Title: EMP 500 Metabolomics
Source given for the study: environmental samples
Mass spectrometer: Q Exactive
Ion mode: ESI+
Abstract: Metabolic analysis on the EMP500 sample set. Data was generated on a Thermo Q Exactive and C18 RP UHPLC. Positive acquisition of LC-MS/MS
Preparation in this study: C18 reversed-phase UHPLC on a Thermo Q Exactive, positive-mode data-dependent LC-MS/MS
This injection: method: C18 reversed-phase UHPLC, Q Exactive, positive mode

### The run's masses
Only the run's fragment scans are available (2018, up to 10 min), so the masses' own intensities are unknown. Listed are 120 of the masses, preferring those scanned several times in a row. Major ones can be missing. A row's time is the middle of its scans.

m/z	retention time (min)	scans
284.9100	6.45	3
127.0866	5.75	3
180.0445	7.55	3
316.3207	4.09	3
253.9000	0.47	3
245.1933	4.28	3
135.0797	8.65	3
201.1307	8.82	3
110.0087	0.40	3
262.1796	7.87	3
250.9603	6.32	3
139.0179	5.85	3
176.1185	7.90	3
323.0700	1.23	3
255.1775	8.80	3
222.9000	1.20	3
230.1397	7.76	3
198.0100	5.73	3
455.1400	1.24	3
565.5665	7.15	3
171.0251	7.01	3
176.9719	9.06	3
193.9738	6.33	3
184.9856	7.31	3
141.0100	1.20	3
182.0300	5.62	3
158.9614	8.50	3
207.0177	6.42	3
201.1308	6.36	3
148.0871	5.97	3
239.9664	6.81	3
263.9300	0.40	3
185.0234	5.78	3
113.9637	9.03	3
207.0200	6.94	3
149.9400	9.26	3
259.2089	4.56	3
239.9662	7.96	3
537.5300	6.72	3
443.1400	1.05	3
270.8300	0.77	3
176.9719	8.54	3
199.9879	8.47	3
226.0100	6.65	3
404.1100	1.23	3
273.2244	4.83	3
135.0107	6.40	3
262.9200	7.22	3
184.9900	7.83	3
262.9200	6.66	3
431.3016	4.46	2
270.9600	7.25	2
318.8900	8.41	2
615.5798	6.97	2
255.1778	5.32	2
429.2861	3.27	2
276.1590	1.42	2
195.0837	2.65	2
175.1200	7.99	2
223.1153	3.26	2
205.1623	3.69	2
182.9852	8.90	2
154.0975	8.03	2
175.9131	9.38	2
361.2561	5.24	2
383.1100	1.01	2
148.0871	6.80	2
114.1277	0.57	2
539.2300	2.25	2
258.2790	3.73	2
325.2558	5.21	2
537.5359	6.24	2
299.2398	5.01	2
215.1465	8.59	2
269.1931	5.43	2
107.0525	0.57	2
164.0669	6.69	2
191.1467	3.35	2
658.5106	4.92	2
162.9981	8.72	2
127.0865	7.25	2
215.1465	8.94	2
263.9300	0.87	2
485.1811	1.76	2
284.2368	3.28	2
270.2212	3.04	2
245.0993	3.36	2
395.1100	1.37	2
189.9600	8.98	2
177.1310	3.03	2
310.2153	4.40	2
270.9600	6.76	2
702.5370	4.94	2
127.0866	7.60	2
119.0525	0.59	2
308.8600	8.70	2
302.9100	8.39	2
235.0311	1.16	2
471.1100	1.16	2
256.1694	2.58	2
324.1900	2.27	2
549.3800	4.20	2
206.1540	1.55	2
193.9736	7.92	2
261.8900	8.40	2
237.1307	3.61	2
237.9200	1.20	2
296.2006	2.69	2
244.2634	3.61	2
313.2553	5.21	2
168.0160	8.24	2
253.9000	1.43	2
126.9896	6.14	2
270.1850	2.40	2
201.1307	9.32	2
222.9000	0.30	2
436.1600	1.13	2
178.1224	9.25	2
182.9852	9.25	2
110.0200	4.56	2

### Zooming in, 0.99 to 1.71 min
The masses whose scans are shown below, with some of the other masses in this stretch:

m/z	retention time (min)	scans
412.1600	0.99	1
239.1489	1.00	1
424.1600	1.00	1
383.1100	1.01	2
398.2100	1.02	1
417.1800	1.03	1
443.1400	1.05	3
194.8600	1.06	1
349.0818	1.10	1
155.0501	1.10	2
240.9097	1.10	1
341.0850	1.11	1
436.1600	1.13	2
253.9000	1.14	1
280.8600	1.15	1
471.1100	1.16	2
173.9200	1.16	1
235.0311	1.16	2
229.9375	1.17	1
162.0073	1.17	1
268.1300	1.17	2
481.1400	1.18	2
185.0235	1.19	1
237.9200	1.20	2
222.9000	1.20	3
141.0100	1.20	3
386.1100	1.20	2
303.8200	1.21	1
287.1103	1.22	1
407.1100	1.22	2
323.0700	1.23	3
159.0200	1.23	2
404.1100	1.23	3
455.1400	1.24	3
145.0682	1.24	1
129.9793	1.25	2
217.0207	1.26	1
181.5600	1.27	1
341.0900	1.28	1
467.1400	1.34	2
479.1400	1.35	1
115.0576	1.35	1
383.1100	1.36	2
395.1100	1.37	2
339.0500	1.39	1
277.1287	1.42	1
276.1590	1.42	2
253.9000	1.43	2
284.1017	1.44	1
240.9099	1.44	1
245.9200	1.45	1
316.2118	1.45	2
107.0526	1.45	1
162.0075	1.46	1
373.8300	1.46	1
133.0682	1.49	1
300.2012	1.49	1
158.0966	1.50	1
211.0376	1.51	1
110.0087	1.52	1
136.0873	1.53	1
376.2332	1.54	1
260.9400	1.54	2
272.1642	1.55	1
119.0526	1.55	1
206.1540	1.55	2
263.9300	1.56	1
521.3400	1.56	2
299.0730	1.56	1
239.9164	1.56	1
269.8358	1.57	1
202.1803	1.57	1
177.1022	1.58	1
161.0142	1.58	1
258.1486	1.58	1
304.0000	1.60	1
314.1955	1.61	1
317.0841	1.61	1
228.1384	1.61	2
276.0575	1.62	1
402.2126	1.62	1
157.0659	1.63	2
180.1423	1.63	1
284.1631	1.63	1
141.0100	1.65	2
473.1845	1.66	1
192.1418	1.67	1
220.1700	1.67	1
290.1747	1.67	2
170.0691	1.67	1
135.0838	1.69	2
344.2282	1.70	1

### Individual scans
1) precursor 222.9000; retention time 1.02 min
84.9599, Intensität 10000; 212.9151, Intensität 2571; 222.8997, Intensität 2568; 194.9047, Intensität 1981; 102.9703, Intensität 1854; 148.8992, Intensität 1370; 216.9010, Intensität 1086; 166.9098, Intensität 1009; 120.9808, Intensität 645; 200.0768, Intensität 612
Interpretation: Reads as inorganic or metal-containing ion. Estimated probability 0.80.

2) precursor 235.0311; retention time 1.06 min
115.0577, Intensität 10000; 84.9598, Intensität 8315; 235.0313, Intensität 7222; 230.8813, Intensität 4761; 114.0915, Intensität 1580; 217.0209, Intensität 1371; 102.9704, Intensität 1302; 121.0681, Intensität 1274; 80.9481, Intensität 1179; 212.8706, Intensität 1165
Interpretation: Mass differences fit H2O to 217.0209.

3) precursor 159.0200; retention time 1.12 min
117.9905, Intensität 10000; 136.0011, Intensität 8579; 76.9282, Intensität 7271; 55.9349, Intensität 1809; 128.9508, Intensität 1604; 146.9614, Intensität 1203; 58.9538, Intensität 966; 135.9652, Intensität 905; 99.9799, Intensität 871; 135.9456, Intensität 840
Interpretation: Reads as inorganic or metal-containing ion. Estimated probability 0.80.

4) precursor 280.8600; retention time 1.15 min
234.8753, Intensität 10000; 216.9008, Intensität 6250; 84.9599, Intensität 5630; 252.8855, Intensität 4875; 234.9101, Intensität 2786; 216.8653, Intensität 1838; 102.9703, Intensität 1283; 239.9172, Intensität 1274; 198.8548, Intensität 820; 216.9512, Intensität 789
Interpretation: Reads as inorganic or metal-containing ion. Estimated probability 0.80.

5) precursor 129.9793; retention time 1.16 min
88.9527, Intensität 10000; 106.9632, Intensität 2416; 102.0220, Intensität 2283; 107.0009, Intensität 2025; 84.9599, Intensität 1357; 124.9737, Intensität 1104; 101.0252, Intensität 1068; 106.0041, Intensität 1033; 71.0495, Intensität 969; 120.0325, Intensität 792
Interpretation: Unassigned.

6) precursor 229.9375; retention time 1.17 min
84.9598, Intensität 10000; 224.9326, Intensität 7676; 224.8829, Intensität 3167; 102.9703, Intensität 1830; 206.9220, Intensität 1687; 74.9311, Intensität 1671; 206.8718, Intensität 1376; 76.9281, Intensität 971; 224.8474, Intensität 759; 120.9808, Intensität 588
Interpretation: Reads as inorganic or metal-containing ion. Estimated probability 0.80.

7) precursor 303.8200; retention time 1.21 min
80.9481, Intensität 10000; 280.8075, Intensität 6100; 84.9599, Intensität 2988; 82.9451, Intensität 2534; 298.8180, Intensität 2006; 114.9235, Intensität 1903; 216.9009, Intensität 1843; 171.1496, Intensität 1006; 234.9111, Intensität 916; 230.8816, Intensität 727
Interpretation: Reads as inorganic or metal-containing ion. Estimated probability 0.80.

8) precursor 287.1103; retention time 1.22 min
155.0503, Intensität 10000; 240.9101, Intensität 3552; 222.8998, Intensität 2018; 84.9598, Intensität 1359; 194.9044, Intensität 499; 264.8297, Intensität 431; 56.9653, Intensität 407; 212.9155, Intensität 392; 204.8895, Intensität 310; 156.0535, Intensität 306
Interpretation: Best ion formula, uncertain: C11H20NaO7+. Another ion of the same compound would help confirm this.

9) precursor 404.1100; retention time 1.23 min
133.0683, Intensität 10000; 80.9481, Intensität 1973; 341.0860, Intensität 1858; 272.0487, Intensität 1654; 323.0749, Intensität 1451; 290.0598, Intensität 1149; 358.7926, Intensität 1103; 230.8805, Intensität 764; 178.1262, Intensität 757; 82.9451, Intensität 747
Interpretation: Formula candidates: C19H22N3O3S2+ 0.52. Top candidate: [M+H]+ of C19H21N3O3S2. Under C19H22N3O3S2+: assigned product ions: 290.0598 C13H12N3O3S+, 272.0487 C13H10N3O2S+, 133.0683 C6H13OS+.

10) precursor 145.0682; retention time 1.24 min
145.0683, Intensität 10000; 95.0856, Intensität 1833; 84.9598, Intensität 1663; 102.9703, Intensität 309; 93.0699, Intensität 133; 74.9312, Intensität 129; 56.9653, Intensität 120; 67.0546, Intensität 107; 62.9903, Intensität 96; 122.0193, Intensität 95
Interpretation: Composition C7H13OS+; not identified further. A better scan would help confirm this.

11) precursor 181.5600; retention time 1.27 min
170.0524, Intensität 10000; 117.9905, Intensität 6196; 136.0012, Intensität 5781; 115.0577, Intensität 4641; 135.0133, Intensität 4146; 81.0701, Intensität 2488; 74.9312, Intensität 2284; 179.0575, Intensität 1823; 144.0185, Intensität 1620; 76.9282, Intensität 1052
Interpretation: No annotation.

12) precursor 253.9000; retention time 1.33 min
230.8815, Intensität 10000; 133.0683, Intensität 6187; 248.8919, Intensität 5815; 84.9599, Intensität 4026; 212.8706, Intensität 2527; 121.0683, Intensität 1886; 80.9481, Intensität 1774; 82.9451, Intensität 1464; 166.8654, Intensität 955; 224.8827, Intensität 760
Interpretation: Reads as inorganic or metal-containing ion. Estimated probability 0.80.

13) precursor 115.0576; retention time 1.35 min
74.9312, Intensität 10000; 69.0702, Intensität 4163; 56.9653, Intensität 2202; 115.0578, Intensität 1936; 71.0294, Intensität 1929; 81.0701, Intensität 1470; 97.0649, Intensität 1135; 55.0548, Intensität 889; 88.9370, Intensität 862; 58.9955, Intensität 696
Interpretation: C6H11S+; most likely C6H10S as [M+H]+. No structure assigned. Some main peaks are unassigned, so the spectrum may be mixed.

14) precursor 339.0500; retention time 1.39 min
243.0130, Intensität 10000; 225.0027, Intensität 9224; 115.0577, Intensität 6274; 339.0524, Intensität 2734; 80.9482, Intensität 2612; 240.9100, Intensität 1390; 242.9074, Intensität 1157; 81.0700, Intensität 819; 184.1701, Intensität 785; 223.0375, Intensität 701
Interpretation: Best ion formula, uncertain: C18H11O7+. Possibly formed in the source. Some main peaks are unassigned, so the spectrum may be mixed.

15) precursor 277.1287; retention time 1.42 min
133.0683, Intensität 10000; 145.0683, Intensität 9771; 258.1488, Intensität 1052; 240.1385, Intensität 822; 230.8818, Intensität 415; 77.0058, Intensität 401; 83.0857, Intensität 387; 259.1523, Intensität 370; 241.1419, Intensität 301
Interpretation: Formula candidates: C13H25O2S2+ 0.84. Top candidate: [M+H]+ of C13H24O2S2. Under C13H25O2S2+: fragments: 145.0683 C7H13OS+, 133.0683 C6H13OS+, 77.0058 C2H5OS+.

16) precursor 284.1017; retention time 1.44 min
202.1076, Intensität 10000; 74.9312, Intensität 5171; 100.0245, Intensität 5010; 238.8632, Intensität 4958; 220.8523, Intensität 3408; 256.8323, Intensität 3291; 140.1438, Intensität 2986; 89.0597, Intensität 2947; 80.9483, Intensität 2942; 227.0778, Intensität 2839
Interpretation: Low-mass fragments fit 89.0597 C4H9O2+.

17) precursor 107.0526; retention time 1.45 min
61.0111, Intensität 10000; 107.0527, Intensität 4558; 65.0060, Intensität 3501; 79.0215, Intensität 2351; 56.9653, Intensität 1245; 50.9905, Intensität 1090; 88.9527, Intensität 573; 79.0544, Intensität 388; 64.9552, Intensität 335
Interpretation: C4H11OS+; most likely C4H10OS as [M+H]+. No structure assigned. Estimated probability 0.97.
Assigned peaks:
  50.9905: H3OS+ (loss of C4H8)
  61.0111: C2H5S+ (loss of C2H6O)
  65.0060: CH5OS+ (loss of C3H6)
  79.0215: C2H7OS+ (loss of C2H4)
  107.0527: C4H11OS+ precursor
Ranked candidates for C4H10OS [M+H]+:
  Diethyl sulfoxide, CCS(=O)CC: 31%
  C=[SH](=O)CCC: 4%
  something else: 65%

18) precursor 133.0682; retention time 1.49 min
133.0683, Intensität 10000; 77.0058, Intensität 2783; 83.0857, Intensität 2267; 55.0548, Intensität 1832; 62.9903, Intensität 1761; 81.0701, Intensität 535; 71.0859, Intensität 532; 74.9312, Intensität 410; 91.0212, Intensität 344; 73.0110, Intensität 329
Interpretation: Best ion formula, uncertain: C6H13OS+. Estimated probability 0.70.
Assigned peaks:
  55.0548: C4H7+ (loss of C2H6OS)
  62.9903: CH3OS+ (loss of C5H10)
  71.0859: C5H11+ (loss of CH2OS)
  73.0110: C3H5S+ (loss of C3H8O)
  77.0058: C2H5OS+ (loss of C4H8)
  81.0701: C6H9+
  83.0857: C6H11+ (loss of H2OS)
  91.0212: C3H7OS+ (loss of C3H6)
  133.0683: C6H13OS+ precursor

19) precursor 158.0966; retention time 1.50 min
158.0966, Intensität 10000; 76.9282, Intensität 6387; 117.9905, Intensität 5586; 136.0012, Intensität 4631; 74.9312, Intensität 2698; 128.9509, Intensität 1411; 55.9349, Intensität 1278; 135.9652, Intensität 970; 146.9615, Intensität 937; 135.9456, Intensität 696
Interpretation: No annotation.

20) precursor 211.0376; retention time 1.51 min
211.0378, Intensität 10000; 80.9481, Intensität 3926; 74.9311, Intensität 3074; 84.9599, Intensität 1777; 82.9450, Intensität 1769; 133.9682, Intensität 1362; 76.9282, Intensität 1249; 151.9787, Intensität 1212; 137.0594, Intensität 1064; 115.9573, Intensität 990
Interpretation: Reads as inorganic or metal-containing ion. Estimated probability 0.65.

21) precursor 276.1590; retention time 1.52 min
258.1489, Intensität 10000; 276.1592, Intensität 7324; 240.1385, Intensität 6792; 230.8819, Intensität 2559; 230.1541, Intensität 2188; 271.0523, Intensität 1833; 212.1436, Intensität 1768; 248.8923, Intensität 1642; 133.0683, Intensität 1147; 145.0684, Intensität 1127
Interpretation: C16H22NO3+; most likely C16H21NO3 as [M+H]+. No structure assigned. Estimated probability 0.76.
Assigned peaks:
  212.1436: C15H18N+ (loss of CH2O2 + H2O)
  230.1541: C15H20NO+ (loss of CH2O2)
  240.1385: C16H18NO+ (loss of 2 H2O)
  258.1489: C16H20NO2+ (loss of H2O)
  276.1592: C16H22NO3+ precursor

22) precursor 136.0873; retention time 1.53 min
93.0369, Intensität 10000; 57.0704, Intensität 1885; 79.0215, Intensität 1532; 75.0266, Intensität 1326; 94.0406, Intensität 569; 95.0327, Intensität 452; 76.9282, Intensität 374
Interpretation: Best ion formula, uncertain: C6H15OS+. What was isolated is the M+1 isotope of that ion. Estimated probability 0.78.

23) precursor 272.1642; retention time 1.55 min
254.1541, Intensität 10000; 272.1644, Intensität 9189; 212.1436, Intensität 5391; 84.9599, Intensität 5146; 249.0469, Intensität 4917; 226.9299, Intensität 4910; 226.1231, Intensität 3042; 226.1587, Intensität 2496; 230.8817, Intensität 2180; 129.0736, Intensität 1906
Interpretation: C17H22NO2+; most likely C17H21NO2 as [M+H]+. No structure assigned. Estimated probability 0.79.
Assigned peaks:
  212.1436: C15H18N+ (loss of C2H4O2)
  226.1231: C15H16NO+ (loss of C2H6O)
  226.1587: C16H20N+ (loss of CH2O2)
  254.1541: C17H20NO+ (loss of H2O)
  272.1644: C17H22NO2+ precursor

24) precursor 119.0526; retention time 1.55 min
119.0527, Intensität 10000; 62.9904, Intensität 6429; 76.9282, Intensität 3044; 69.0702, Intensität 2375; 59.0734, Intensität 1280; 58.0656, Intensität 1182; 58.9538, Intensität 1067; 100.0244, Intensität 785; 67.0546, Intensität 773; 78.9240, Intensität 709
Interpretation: Best ion formula, uncertain: C5H11OS+. This spectrum alone may not be enough to confirm it. Estimated probability 0.84.
Assigned peaks:
  62.9904: CH3OS+ (loss of C4H8)
  67.0546: C5H7+
  69.0702: C5H9+ (loss of H2OS)
  119.0527: C5H11OS+ precursor
Ranked candidates for C5H10OS [M+H]+:
  3-methyl-1-sulfinylbutane, CC(C)CC=S=O: 30%
  1-sulfinylpentane, CCCCC=[S+][O-] (in silico): 4%
  2-methyl-1-sulfinylbutane, CCC(C)C=S=O: 4%
  something else: 62%

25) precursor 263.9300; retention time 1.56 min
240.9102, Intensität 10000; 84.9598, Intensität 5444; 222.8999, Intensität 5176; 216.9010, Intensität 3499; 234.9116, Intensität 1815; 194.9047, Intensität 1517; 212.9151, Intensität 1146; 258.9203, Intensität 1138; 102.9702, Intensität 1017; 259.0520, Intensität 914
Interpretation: Reads as inorganic or metal-containing ion. Estimated probability 0.80.

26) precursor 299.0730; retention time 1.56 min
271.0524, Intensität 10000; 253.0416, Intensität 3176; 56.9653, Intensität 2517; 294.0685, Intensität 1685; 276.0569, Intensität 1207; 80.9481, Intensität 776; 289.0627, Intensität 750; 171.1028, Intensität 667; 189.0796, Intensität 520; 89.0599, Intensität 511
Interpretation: Reads as calcium adduct ion (CaC11H19N2O3S+). Estimated probability 0.57.

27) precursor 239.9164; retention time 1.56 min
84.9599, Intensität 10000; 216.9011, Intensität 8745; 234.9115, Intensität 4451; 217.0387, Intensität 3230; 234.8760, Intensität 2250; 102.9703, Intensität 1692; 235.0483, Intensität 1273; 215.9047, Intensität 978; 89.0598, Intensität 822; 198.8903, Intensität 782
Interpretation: Reads as inorganic or metal-containing ion. Estimated probability 0.80.

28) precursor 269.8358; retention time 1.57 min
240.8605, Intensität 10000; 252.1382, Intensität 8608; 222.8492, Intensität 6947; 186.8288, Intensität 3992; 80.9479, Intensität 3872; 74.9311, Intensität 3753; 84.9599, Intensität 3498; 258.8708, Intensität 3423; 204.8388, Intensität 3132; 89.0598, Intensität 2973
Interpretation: Reads as inorganic or metal-containing ion. Estimated probability 0.65.

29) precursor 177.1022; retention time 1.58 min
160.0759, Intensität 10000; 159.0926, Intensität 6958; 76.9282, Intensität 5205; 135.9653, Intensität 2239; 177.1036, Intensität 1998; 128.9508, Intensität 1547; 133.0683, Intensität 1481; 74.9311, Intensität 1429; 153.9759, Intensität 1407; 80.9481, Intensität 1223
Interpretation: C10H13N2O+; most likely C10H12N2O as [M+H]+. No structure assigned. Estimated probability 0.78.
Assigned peaks:
  159.0926: C10H11N2+ (loss of H2O)
  160.0759: C10H10NO+ (loss of NH3)
  177.1036: C10H13N2O+ precursor

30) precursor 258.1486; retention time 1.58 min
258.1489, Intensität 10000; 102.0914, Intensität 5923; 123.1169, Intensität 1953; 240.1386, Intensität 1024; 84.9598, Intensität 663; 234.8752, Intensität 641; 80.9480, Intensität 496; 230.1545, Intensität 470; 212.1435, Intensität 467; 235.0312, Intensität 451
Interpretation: Composition C16H20NO2+; not identified further. Estimated probability 0.94.
Assigned peaks:
  102.0914: C5H12NO+
  123.1169: C9H15+
  212.1435: C15H18N+ (loss of CH2O2)
  230.1545: C15H20NO+ (loss of CO)
  240.1386: C16H18NO+ (loss of H2O)
  258.1489: C16H20NO2+ precursor

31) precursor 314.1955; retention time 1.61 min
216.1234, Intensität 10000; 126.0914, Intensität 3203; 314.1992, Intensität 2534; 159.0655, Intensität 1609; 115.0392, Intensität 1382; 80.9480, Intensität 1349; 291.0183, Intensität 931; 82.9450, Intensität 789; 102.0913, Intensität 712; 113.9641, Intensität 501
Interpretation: Formula candidates: C16H28NO5+ 0.24. Low-mass fragments fit 159.0655 C7H11O4+, 126.0914 C7H12NO+, 115.0392 C5H7O3+, 102.0913 C5H12NO+.

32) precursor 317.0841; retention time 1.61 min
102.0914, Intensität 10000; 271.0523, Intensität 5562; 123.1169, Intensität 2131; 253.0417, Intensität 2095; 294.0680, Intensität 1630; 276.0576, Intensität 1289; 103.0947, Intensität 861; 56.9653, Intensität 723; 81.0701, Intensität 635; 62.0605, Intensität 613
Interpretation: Best ion formula, uncertain: C11H18NaO9+. Possibly formed in the source. Some main peaks are unassigned, so the spectrum may be mixed.

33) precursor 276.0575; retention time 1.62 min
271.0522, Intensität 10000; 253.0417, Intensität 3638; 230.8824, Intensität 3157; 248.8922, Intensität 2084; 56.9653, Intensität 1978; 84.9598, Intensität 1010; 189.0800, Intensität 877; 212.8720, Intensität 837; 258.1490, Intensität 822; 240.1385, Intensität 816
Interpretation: Reads as calcium adduct ion (CaC9H18NO4S+). Estimated probability 0.56.

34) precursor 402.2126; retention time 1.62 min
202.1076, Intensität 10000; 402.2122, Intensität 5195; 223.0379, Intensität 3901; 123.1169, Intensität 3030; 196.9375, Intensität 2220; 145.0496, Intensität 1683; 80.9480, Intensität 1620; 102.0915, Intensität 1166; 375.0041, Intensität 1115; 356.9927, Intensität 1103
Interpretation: C19H32NO8+; most likely C19H31NO8 as [M+H]+. No structure assigned. Estimated probability 0.91. Likely class: Carboxylic acids and derivatives.
Assigned peaks:
  102.0915: C5H12NO+
  123.1169: C9H15+
  145.0496: C6H9O4+
  202.1076: C9H16NO4+
  402.2122: C19H32NO8+ precursor
Ranked candidates for C19H31NO8 [M+H]+:
  CC1(C)CC(OC(=O)CCC(=O)O)CC(C)(C)N1CCOC(=O)CCC(=O)O (in silico): 22%
  something else: 78%

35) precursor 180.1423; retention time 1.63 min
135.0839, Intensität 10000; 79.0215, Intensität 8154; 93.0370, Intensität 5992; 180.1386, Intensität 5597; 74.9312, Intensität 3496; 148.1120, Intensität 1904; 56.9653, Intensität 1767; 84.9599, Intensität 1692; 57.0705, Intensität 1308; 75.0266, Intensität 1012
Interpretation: Mass differences fit C2H7N to 135.0839.

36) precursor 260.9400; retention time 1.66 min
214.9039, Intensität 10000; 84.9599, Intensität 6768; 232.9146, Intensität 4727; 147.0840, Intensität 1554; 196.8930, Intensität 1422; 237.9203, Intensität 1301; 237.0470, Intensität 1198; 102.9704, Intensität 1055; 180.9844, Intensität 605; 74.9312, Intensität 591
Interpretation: Reads as inorganic or metal-containing ion. Estimated probability 0.80.

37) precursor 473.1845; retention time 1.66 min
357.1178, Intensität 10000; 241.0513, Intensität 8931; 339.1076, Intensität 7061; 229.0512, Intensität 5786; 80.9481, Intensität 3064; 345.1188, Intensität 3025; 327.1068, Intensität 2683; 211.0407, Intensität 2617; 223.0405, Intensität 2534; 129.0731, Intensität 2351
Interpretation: No confident match or formula.

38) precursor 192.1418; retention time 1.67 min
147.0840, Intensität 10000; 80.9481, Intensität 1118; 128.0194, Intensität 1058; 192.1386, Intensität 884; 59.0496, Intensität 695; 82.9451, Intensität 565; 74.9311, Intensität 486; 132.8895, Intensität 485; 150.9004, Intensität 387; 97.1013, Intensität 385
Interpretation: Formula candidates: C9H22NOS+ 0.72. Top candidate: [M+H]+ of C9H21NOS. Under C9H22NOS+: peaks explained: 147.0840 C7H15OS+, 59.0496 C3H7O+. Mass differences fit C2H7N to 147.0840.

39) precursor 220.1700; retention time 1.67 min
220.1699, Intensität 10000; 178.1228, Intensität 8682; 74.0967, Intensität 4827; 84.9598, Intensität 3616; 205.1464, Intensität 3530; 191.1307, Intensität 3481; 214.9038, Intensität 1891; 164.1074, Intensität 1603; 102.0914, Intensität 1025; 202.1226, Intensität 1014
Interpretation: C14H22NO+; most likely C14H21NO as [M+H]+. No structure assigned. Estimated probability 0.85.
Assigned peaks:
  74.0967: C4H12N+
  102.0914: C5H12NO+
  164.1074: C10H14NO+ (loss of C4H8)
  178.1228: C11H16NO+ (loss of C3H6)
  191.1307: C12H17NO+•
  205.1464: C13H19NO+•
  220.1699: C14H22NO+ precursor

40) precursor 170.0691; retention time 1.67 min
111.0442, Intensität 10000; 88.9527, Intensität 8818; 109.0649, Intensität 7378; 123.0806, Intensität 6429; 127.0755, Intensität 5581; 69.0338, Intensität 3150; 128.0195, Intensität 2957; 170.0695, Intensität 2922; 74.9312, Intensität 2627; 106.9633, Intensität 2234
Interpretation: Low-mass fragments fit 111.0442 C6H7O2+, 109.0649 C7H9O+.

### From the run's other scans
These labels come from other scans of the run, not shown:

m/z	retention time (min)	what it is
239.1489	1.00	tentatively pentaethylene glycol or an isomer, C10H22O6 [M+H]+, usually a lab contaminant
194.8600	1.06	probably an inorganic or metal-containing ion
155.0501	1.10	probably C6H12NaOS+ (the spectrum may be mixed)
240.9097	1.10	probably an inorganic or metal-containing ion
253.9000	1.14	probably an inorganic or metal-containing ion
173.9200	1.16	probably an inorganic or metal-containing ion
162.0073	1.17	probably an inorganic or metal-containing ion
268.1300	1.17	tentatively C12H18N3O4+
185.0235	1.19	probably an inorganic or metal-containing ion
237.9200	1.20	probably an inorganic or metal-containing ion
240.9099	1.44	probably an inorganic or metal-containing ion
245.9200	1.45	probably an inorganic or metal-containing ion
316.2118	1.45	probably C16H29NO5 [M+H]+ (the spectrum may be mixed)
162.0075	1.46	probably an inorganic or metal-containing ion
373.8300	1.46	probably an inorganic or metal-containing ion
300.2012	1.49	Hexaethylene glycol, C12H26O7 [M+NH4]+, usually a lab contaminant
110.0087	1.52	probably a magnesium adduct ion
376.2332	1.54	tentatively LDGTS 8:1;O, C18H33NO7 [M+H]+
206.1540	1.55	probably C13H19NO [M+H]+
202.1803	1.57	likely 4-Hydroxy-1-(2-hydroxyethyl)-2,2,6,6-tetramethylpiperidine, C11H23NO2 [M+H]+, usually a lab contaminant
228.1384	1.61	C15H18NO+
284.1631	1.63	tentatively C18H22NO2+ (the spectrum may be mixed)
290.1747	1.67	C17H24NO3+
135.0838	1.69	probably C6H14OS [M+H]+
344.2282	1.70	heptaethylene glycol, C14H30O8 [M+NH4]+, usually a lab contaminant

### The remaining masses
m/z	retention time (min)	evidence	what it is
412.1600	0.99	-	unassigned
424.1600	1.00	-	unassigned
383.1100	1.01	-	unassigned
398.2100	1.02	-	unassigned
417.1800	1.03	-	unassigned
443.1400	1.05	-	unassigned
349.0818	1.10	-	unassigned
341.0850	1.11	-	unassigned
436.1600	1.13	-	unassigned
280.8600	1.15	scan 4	probably an inorganic or metal-containing ion
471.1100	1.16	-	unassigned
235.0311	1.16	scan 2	unassigned
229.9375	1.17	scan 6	probably an inorganic or metal-containing ion
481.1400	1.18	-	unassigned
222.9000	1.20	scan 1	probably an inorganic or metal-containing ion
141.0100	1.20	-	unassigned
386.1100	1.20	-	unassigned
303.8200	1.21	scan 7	probably an inorganic or metal-containing ion
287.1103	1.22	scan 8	tentatively C11H20NaO7+
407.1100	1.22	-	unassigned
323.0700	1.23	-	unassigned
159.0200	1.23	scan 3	probably an inorganic or metal-containing ion
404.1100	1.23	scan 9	unassigned
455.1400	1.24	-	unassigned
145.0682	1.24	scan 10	probably C7H13OS+
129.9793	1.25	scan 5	unassigned
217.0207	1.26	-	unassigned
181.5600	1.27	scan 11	unassigned
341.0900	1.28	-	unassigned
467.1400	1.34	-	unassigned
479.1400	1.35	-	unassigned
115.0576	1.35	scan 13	probably C6H10S [M+H]+ (the spectrum may be mixed)
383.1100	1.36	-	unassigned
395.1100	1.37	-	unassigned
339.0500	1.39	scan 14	tentatively C18H11O7+ (the spectrum may be mixed)
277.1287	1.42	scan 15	unassigned
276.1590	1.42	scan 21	probably C16H21NO3 [M+H]+
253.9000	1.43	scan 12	probably an inorganic or metal-containing ion
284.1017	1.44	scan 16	unassigned
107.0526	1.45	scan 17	probably C4H10OS [M+H]+
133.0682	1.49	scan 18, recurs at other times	tentatively C6H13OS+ (perhaps background, or a peak's tail)
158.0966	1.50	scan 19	unassigned
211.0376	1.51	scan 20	probably an inorganic or metal-containing ion
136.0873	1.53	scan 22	perhaps an isotope peak of C6H15OS+
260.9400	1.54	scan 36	probably an inorganic or metal-containing ion
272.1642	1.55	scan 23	probably C17H21NO2 [M+H]+
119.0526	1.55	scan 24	tentatively C5H11OS+
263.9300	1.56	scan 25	probably an inorganic or metal-containing ion
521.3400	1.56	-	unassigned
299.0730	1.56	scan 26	probably a calcium adduct ion
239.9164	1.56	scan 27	probably an inorganic or metal-containing ion
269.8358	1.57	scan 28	probably an inorganic or metal-containing ion
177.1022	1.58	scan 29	probably C10H12N2O [M+H]+
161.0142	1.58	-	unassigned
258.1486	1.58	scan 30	C16H20NO2+
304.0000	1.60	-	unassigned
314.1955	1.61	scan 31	unassigned
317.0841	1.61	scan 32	tentatively C11H18NaO9+ (the spectrum may be mixed)
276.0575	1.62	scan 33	probably a calcium adduct ion
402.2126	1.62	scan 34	probably C19H31NO8 [M+H]+
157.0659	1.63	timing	probably [M+Na]+ of the molecule that gives 135.0838 (C6H14OS)
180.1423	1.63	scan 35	unassigned
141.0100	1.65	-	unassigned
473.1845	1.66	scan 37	unassigned
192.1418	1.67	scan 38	unassigned
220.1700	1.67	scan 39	probably C14H21NO [M+H]+
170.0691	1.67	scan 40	unassigned

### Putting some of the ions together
- At 1.69 min, 2 masses probably come from one molecule, C6H14OS: 135.0838 [M+H]+ and 157.0659 [M+Na]+.